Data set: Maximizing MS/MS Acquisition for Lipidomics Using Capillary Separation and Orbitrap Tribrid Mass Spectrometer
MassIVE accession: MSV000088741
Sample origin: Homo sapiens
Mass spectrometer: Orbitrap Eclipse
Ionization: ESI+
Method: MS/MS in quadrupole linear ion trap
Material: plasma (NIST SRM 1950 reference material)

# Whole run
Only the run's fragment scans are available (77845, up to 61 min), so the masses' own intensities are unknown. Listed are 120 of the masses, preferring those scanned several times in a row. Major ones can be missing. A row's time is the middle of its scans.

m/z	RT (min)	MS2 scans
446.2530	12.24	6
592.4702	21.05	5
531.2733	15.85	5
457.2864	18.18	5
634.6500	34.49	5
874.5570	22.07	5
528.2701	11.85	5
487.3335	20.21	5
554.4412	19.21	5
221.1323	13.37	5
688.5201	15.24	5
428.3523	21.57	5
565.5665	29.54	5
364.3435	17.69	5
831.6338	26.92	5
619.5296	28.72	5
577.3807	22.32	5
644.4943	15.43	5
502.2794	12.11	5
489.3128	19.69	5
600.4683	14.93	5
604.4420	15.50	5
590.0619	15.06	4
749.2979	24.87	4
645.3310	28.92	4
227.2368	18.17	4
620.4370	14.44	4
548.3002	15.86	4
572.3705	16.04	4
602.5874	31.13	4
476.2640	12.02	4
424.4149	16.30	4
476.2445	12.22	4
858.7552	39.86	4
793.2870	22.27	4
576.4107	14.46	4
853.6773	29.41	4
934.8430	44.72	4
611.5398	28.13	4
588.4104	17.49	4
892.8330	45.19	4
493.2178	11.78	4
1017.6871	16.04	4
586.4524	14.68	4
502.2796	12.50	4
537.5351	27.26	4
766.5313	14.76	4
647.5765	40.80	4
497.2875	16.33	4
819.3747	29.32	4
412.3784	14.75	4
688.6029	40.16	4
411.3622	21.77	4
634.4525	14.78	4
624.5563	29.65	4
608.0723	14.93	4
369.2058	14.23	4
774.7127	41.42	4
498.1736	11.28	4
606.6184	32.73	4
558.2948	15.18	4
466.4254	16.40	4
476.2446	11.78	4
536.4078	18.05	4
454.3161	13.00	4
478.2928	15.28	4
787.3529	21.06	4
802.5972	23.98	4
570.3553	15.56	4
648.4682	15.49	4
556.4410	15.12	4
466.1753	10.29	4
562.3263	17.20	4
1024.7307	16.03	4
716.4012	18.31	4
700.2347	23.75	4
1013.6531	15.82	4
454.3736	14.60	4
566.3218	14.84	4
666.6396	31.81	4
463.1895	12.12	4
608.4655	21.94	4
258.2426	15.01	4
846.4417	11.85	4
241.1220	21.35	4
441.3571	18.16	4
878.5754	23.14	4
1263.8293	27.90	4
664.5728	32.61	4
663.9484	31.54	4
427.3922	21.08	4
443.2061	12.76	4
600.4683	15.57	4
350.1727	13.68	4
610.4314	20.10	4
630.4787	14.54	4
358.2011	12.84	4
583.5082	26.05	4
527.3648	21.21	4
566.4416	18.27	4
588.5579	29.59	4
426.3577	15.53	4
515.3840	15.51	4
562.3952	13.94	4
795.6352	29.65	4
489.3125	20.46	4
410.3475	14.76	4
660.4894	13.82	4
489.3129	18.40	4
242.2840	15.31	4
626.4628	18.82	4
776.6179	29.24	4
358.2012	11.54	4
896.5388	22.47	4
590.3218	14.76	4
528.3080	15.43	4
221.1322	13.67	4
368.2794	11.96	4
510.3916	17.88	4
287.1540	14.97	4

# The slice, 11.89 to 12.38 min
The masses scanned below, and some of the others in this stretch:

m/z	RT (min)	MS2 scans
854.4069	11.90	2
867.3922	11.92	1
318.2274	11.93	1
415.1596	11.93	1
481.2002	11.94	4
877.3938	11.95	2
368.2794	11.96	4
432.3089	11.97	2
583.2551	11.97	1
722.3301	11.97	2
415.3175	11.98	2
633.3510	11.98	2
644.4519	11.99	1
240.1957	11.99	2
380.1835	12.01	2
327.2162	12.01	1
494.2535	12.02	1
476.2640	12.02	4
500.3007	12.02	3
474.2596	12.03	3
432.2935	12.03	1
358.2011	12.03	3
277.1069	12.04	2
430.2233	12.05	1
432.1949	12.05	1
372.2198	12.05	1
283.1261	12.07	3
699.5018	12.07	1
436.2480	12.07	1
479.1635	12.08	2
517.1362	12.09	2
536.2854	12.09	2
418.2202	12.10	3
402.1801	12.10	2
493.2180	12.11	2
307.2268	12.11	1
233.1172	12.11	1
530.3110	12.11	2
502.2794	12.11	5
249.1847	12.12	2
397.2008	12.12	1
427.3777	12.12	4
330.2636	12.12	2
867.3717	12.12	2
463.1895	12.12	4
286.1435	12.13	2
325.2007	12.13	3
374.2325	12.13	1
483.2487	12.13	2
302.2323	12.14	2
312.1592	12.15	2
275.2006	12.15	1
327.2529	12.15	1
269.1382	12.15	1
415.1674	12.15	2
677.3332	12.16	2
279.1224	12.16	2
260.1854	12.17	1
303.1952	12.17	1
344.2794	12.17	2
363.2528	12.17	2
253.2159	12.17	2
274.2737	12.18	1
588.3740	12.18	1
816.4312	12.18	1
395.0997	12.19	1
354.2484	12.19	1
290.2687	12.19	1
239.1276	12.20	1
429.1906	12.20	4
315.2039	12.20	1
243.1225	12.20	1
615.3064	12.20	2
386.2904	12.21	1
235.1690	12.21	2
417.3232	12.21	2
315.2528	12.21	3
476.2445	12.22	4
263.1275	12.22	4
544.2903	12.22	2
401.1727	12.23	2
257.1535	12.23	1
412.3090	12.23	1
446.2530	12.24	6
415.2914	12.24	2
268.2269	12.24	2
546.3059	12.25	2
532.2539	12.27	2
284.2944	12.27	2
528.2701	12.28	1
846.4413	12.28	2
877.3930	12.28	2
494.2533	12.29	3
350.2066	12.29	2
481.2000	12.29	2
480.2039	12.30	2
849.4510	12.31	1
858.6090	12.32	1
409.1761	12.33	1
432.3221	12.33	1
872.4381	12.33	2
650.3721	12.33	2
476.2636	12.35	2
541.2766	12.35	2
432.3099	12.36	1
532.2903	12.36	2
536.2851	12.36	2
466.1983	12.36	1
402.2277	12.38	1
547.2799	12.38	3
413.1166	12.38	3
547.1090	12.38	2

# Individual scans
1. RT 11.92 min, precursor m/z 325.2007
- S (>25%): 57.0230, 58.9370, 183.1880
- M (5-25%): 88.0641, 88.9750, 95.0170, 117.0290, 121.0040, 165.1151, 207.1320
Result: Not annotated.

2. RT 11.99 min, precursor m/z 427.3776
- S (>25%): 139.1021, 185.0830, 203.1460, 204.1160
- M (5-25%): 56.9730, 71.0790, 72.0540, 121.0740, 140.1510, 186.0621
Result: Ion formula C26H51O4+; adduct and structure open. A better scan would help confirm this. Some main peaks are unassigned, so the spectrum may be mixed.

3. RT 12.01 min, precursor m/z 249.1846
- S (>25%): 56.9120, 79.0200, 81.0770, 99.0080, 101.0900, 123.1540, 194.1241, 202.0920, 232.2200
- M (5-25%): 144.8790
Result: Not annotated.

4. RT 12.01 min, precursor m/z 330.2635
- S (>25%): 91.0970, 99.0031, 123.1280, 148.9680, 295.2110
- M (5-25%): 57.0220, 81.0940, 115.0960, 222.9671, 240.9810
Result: Tentative composition C18H36NO4+. A better scan would help confirm this. Some main peaks are unassigned, so the spectrum may be mixed.

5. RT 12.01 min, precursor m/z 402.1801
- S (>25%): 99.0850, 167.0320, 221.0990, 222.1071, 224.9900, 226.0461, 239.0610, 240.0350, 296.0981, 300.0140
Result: No confident match or formula.

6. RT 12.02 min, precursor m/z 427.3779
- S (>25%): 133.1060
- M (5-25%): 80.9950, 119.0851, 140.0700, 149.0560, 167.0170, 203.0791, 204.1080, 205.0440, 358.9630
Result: Ion formula C26H51O4+; adduct and structure open. A better scan would help confirm this. Some main peaks are unassigned, so the spectrum may be mixed.

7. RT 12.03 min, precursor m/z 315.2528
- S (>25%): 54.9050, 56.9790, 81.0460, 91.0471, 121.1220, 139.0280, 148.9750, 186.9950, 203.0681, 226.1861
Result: Tentative composition C18H35O4+. A better scan would help confirm this. Some main peaks are unassigned, so the spectrum may be mixed.

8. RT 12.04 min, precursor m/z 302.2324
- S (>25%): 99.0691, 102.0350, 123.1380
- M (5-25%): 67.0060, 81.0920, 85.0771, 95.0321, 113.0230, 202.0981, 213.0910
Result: Ion formula C16H32NO4+; adduct and structure open. A better scan would help confirm this.

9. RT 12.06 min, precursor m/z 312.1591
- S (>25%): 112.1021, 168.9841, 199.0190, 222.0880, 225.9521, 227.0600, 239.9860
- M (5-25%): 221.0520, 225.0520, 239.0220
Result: Tentative composition C19H22NO3+. A better scan would help confirm this. Some main peaks are unassigned, so the spectrum may be mixed.

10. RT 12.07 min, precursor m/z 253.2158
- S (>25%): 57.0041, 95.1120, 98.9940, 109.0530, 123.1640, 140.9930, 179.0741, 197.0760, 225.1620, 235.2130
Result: No confident match or formula.

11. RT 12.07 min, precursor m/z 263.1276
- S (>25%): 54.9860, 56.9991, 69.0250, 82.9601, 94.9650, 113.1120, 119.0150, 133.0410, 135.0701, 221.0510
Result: Tentative composition C15H19O4+. A better scan would help confirm this. Some main peaks are unassigned, so the spectrum may be mixed.

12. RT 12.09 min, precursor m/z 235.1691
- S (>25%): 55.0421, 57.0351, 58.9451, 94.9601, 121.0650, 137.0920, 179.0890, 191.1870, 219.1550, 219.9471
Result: Tentative composition C15H23O2+. Some main peaks are unassigned, so the spectrum may be mixed.

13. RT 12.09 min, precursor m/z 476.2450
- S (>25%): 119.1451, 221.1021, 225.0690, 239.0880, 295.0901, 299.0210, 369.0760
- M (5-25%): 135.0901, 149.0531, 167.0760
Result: Likely siloxane background ion. A better scan would help confirm this. (p = 0.93)

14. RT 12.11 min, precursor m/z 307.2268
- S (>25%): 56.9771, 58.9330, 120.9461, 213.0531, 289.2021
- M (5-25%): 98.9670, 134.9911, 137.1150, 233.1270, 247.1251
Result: Tentative composition C19H31O3+. Some main peaks are unassigned, so the spectrum may be mixed.

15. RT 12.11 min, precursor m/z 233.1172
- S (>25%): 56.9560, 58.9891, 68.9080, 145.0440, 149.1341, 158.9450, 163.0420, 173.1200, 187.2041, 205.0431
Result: Tentative composition C14H17O3+. This ion alone may not settle the call.

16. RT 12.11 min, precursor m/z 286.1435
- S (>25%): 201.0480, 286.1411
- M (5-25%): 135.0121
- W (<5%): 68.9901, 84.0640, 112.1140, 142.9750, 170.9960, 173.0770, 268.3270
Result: Ion formula C17H20NO3+; adduct and structure open. Some main peaks are unassigned, so the spectrum may be mixed.

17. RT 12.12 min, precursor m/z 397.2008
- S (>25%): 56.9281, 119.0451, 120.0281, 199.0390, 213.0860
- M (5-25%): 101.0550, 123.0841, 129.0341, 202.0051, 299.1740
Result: Ion formula C24H29O5+; adduct and structure open. A better scan would help confirm this. Some main peaks are unassigned, so the spectrum may be mixed.

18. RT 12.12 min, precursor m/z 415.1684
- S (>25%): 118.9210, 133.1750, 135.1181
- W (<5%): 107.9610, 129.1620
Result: Tentative composition C22H27N2O4S+. Some main peaks are unassigned, so the spectrum may be mixed.

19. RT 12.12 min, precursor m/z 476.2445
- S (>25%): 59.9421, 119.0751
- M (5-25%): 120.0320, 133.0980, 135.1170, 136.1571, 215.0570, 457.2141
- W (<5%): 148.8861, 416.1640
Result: Likely siloxane background ion. A better scan would help confirm this. (p = 0.93)

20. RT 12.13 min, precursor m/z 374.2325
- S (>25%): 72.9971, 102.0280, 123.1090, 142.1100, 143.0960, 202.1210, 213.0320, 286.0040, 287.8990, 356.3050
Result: Tentative composition C22H32NO4+. Some main peaks are unassigned, so the spectrum may be mixed.

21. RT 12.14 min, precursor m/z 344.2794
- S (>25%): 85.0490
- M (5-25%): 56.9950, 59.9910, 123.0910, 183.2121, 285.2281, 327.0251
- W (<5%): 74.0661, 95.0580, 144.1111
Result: Tentative composition C19H38NO4+. A better scan would help confirm this.

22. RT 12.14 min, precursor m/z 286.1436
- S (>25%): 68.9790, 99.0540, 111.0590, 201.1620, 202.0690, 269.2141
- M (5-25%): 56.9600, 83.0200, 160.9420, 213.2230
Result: Tentative composition C17H20NO3+. Some main peaks are unassigned, so the spectrum may be mixed.

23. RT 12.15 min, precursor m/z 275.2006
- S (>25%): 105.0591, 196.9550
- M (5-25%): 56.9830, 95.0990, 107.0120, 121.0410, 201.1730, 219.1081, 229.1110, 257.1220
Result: Tentative composition C18H27O2+.

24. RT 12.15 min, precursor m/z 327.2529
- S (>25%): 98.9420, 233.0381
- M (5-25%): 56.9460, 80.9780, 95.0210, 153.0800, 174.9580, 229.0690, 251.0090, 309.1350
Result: Tentative composition C19H35O4+. This ion alone may not settle the call.

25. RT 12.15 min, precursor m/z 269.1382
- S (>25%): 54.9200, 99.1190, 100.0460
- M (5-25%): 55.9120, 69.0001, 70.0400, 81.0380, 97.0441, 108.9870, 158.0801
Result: Unassigned.

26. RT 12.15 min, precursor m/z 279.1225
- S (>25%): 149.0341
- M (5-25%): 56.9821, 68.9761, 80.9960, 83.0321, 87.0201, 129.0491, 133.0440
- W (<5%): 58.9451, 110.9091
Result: Ion formula C15H19O5+; adduct and structure open. A better scan would help confirm this. Some main peaks are unassigned, so the spectrum may be mixed.

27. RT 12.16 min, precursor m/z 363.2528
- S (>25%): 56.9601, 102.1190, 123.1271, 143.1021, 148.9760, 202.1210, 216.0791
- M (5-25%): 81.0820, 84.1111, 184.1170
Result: Tentative composition C22H35O4+. A better scan would help confirm this. Some main peaks are unassigned, so the spectrum may be mixed.

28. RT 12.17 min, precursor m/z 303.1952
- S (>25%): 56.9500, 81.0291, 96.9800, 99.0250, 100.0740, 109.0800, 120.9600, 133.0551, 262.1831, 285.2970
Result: No annotation.

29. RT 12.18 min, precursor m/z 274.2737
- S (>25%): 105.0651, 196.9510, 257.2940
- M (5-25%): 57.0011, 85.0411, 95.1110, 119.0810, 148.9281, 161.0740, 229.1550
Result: Tentative composition C16H36NO2+. Some main peaks are unassigned, so the spectrum may be mixed.

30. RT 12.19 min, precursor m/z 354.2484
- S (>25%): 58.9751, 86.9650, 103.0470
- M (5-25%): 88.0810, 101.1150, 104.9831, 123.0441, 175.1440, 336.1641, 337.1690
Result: Not annotated.

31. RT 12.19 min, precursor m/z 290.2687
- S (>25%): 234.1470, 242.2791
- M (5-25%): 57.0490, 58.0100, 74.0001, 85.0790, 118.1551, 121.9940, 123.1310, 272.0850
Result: Tentative composition C16H36NO3+. This ion alone may not settle the call.

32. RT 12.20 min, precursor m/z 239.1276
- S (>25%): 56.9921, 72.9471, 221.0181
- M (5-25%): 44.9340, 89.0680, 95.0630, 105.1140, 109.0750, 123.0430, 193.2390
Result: Tentative composition C13H19O4+.

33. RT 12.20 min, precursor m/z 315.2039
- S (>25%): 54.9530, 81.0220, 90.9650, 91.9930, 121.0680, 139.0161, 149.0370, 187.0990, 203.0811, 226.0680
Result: No annotation.

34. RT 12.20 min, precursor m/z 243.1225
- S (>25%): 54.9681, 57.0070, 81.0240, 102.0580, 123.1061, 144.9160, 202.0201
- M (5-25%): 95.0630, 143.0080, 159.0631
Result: Tentative composition C12H19O5+. This ion alone may not settle the call. Some main peaks are unassigned, so the spectrum may be mixed.

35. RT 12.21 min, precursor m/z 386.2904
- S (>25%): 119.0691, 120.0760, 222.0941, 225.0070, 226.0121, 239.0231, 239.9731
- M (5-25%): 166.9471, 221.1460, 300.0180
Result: Tentative composition C21H40NO5+. A better scan would help confirm this. Some main peaks are unassigned, so the spectrum may be mixed.

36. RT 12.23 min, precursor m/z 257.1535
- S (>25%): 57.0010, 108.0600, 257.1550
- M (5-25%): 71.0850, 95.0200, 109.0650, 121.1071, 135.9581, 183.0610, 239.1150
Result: Unassigned.

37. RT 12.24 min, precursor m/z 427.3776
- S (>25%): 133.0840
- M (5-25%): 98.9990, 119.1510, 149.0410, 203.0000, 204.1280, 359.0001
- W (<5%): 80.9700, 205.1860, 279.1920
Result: Tentative composition C26H51O4+. A better scan would help confirm this. Some main peaks are unassigned, so the spectrum may be mixed.

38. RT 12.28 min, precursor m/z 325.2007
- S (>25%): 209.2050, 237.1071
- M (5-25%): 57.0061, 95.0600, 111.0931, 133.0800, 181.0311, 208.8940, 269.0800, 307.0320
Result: Tentative composition C18H29O5+. A better scan would help confirm this. Some main peaks are unassigned, so the spectrum may be mixed.

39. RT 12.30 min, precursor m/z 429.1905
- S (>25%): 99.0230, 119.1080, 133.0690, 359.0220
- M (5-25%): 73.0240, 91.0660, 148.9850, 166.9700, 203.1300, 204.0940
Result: Tentative composition C24H29O7+. Some main peaks are unassigned, so the spectrum may be mixed.

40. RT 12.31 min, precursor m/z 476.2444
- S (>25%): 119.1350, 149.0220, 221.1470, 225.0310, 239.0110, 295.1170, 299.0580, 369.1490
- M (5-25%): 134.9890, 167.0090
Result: Likely siloxane background ion. A better scan would help confirm this. (p = 0.93)

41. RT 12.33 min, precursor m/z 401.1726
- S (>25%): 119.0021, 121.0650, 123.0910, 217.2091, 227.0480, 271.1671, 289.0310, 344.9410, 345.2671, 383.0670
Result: Unknown.

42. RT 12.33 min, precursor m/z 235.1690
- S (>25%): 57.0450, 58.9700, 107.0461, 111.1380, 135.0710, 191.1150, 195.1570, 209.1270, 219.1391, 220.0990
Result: No annotation.

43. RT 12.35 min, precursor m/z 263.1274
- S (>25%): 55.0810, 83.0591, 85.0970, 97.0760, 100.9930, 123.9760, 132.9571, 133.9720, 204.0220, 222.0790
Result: Tentative composition C15H19O4+. A better scan would help confirm this. Some main peaks are unassigned, so the spectrum may be mixed.

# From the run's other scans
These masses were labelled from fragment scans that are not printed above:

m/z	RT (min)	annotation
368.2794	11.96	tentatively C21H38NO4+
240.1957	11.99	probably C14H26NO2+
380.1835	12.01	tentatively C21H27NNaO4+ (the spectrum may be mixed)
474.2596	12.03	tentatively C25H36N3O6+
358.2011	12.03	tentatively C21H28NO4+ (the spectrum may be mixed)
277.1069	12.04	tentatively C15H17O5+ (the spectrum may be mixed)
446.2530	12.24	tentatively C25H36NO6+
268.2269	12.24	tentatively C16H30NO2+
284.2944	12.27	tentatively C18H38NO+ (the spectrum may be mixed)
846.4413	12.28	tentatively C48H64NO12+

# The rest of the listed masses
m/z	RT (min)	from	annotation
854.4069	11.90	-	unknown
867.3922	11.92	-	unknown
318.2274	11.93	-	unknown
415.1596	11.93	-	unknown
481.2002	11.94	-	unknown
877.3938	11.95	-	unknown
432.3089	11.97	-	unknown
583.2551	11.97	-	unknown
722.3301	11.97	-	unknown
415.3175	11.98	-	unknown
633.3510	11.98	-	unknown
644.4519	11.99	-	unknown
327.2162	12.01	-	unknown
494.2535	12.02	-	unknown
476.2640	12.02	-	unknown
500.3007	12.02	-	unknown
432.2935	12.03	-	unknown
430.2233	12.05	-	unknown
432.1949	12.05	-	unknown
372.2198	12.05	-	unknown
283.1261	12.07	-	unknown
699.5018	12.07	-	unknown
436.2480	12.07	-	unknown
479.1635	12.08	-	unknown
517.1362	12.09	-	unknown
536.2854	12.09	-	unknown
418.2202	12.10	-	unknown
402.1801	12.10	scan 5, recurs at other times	unknown (perhaps background, or a peak's tail)
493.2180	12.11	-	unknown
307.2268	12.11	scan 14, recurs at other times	tentatively C19H31O3+ (the spectrum may be mixed) (perhaps background, or a peak's tail)
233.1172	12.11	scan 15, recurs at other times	tentatively C14H17O3+ (perhaps background, or a peak's tail)
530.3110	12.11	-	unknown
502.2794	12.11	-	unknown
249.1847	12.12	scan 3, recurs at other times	unknown (perhaps background, or a peak's tail)
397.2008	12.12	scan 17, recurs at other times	probably C24H29O5+ (the spectrum may be mixed) (perhaps background, or a peak's tail)
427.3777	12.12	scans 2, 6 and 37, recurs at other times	probably C26H51O4+ (the spectrum may be mixed) (perhaps background, or a peak's tail)
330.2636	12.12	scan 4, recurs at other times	tentatively C18H36NO4+ (the spectrum may be mixed) (perhaps background, or a peak's tail)
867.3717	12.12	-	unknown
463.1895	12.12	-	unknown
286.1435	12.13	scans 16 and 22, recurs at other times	probably C17H20NO3+ (the spectrum may be mixed) (perhaps background, or a peak's tail)
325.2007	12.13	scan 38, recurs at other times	tentatively C18H29O5+ (the spectrum may be mixed) (perhaps background, or a peak's tail)
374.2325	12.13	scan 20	tentatively C22H32NO4+ (the spectrum may be mixed)
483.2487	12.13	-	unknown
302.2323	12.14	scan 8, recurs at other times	probably C16H32NO4+ (perhaps background, or a peak's tail)
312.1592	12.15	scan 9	tentatively C19H22NO3+ (the spectrum may be mixed)
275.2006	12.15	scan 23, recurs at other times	tentatively C18H27O2+ (perhaps background, or a peak's tail)
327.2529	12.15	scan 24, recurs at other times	tentatively C19H35O4+ (perhaps background, or a peak's tail)
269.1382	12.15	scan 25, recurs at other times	unknown (perhaps background, or a peak's tail)
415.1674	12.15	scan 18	tentatively C22H27N2O4S+ (the spectrum may be mixed)
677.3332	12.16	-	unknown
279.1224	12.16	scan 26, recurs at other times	probably C15H19O5+ (the spectrum may be mixed) (perhaps background, or a peak's tail)
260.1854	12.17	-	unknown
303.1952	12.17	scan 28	unknown
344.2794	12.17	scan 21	tentatively C19H38NO4+
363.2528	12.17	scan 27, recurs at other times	tentatively C22H35O4+ (the spectrum may be mixed) (perhaps background, or a peak's tail)
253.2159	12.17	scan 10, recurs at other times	unknown (perhaps background, or a peak's tail)
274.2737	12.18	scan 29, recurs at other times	tentatively C16H36NO2+ (the spectrum may be mixed) (perhaps background, or a peak's tail)
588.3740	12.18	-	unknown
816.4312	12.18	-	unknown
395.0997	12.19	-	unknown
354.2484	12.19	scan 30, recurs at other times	unknown (perhaps background, or a peak's tail)
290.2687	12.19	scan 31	tentatively C16H36NO3+
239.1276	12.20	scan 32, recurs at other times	tentatively C13H19O4+ (perhaps background, or a peak's tail)
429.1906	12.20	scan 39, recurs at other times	tentatively C24H29O7+ (the spectrum may be mixed) (perhaps background, or a peak's tail)
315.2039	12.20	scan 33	unknown
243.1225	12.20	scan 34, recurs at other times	tentatively C12H19O5+ (the spectrum may be mixed) (perhaps background, or a peak's tail)
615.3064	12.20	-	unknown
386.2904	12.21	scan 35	tentatively C21H40NO5+ (the spectrum may be mixed)
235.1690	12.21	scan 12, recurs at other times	tentatively C15H23O2+ (the spectrum may be mixed) (perhaps background, or a peak's tail)
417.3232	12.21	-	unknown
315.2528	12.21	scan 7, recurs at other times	tentatively C18H35O4+ (the spectrum may be mixed) (perhaps background, or a peak's tail)
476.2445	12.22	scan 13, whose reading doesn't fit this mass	unknown
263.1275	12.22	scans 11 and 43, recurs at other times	tentatively C15H19O4+ (the spectrum may be mixed) (perhaps background, or a peak's tail)
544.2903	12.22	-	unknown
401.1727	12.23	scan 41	unknown
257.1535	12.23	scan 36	unknown
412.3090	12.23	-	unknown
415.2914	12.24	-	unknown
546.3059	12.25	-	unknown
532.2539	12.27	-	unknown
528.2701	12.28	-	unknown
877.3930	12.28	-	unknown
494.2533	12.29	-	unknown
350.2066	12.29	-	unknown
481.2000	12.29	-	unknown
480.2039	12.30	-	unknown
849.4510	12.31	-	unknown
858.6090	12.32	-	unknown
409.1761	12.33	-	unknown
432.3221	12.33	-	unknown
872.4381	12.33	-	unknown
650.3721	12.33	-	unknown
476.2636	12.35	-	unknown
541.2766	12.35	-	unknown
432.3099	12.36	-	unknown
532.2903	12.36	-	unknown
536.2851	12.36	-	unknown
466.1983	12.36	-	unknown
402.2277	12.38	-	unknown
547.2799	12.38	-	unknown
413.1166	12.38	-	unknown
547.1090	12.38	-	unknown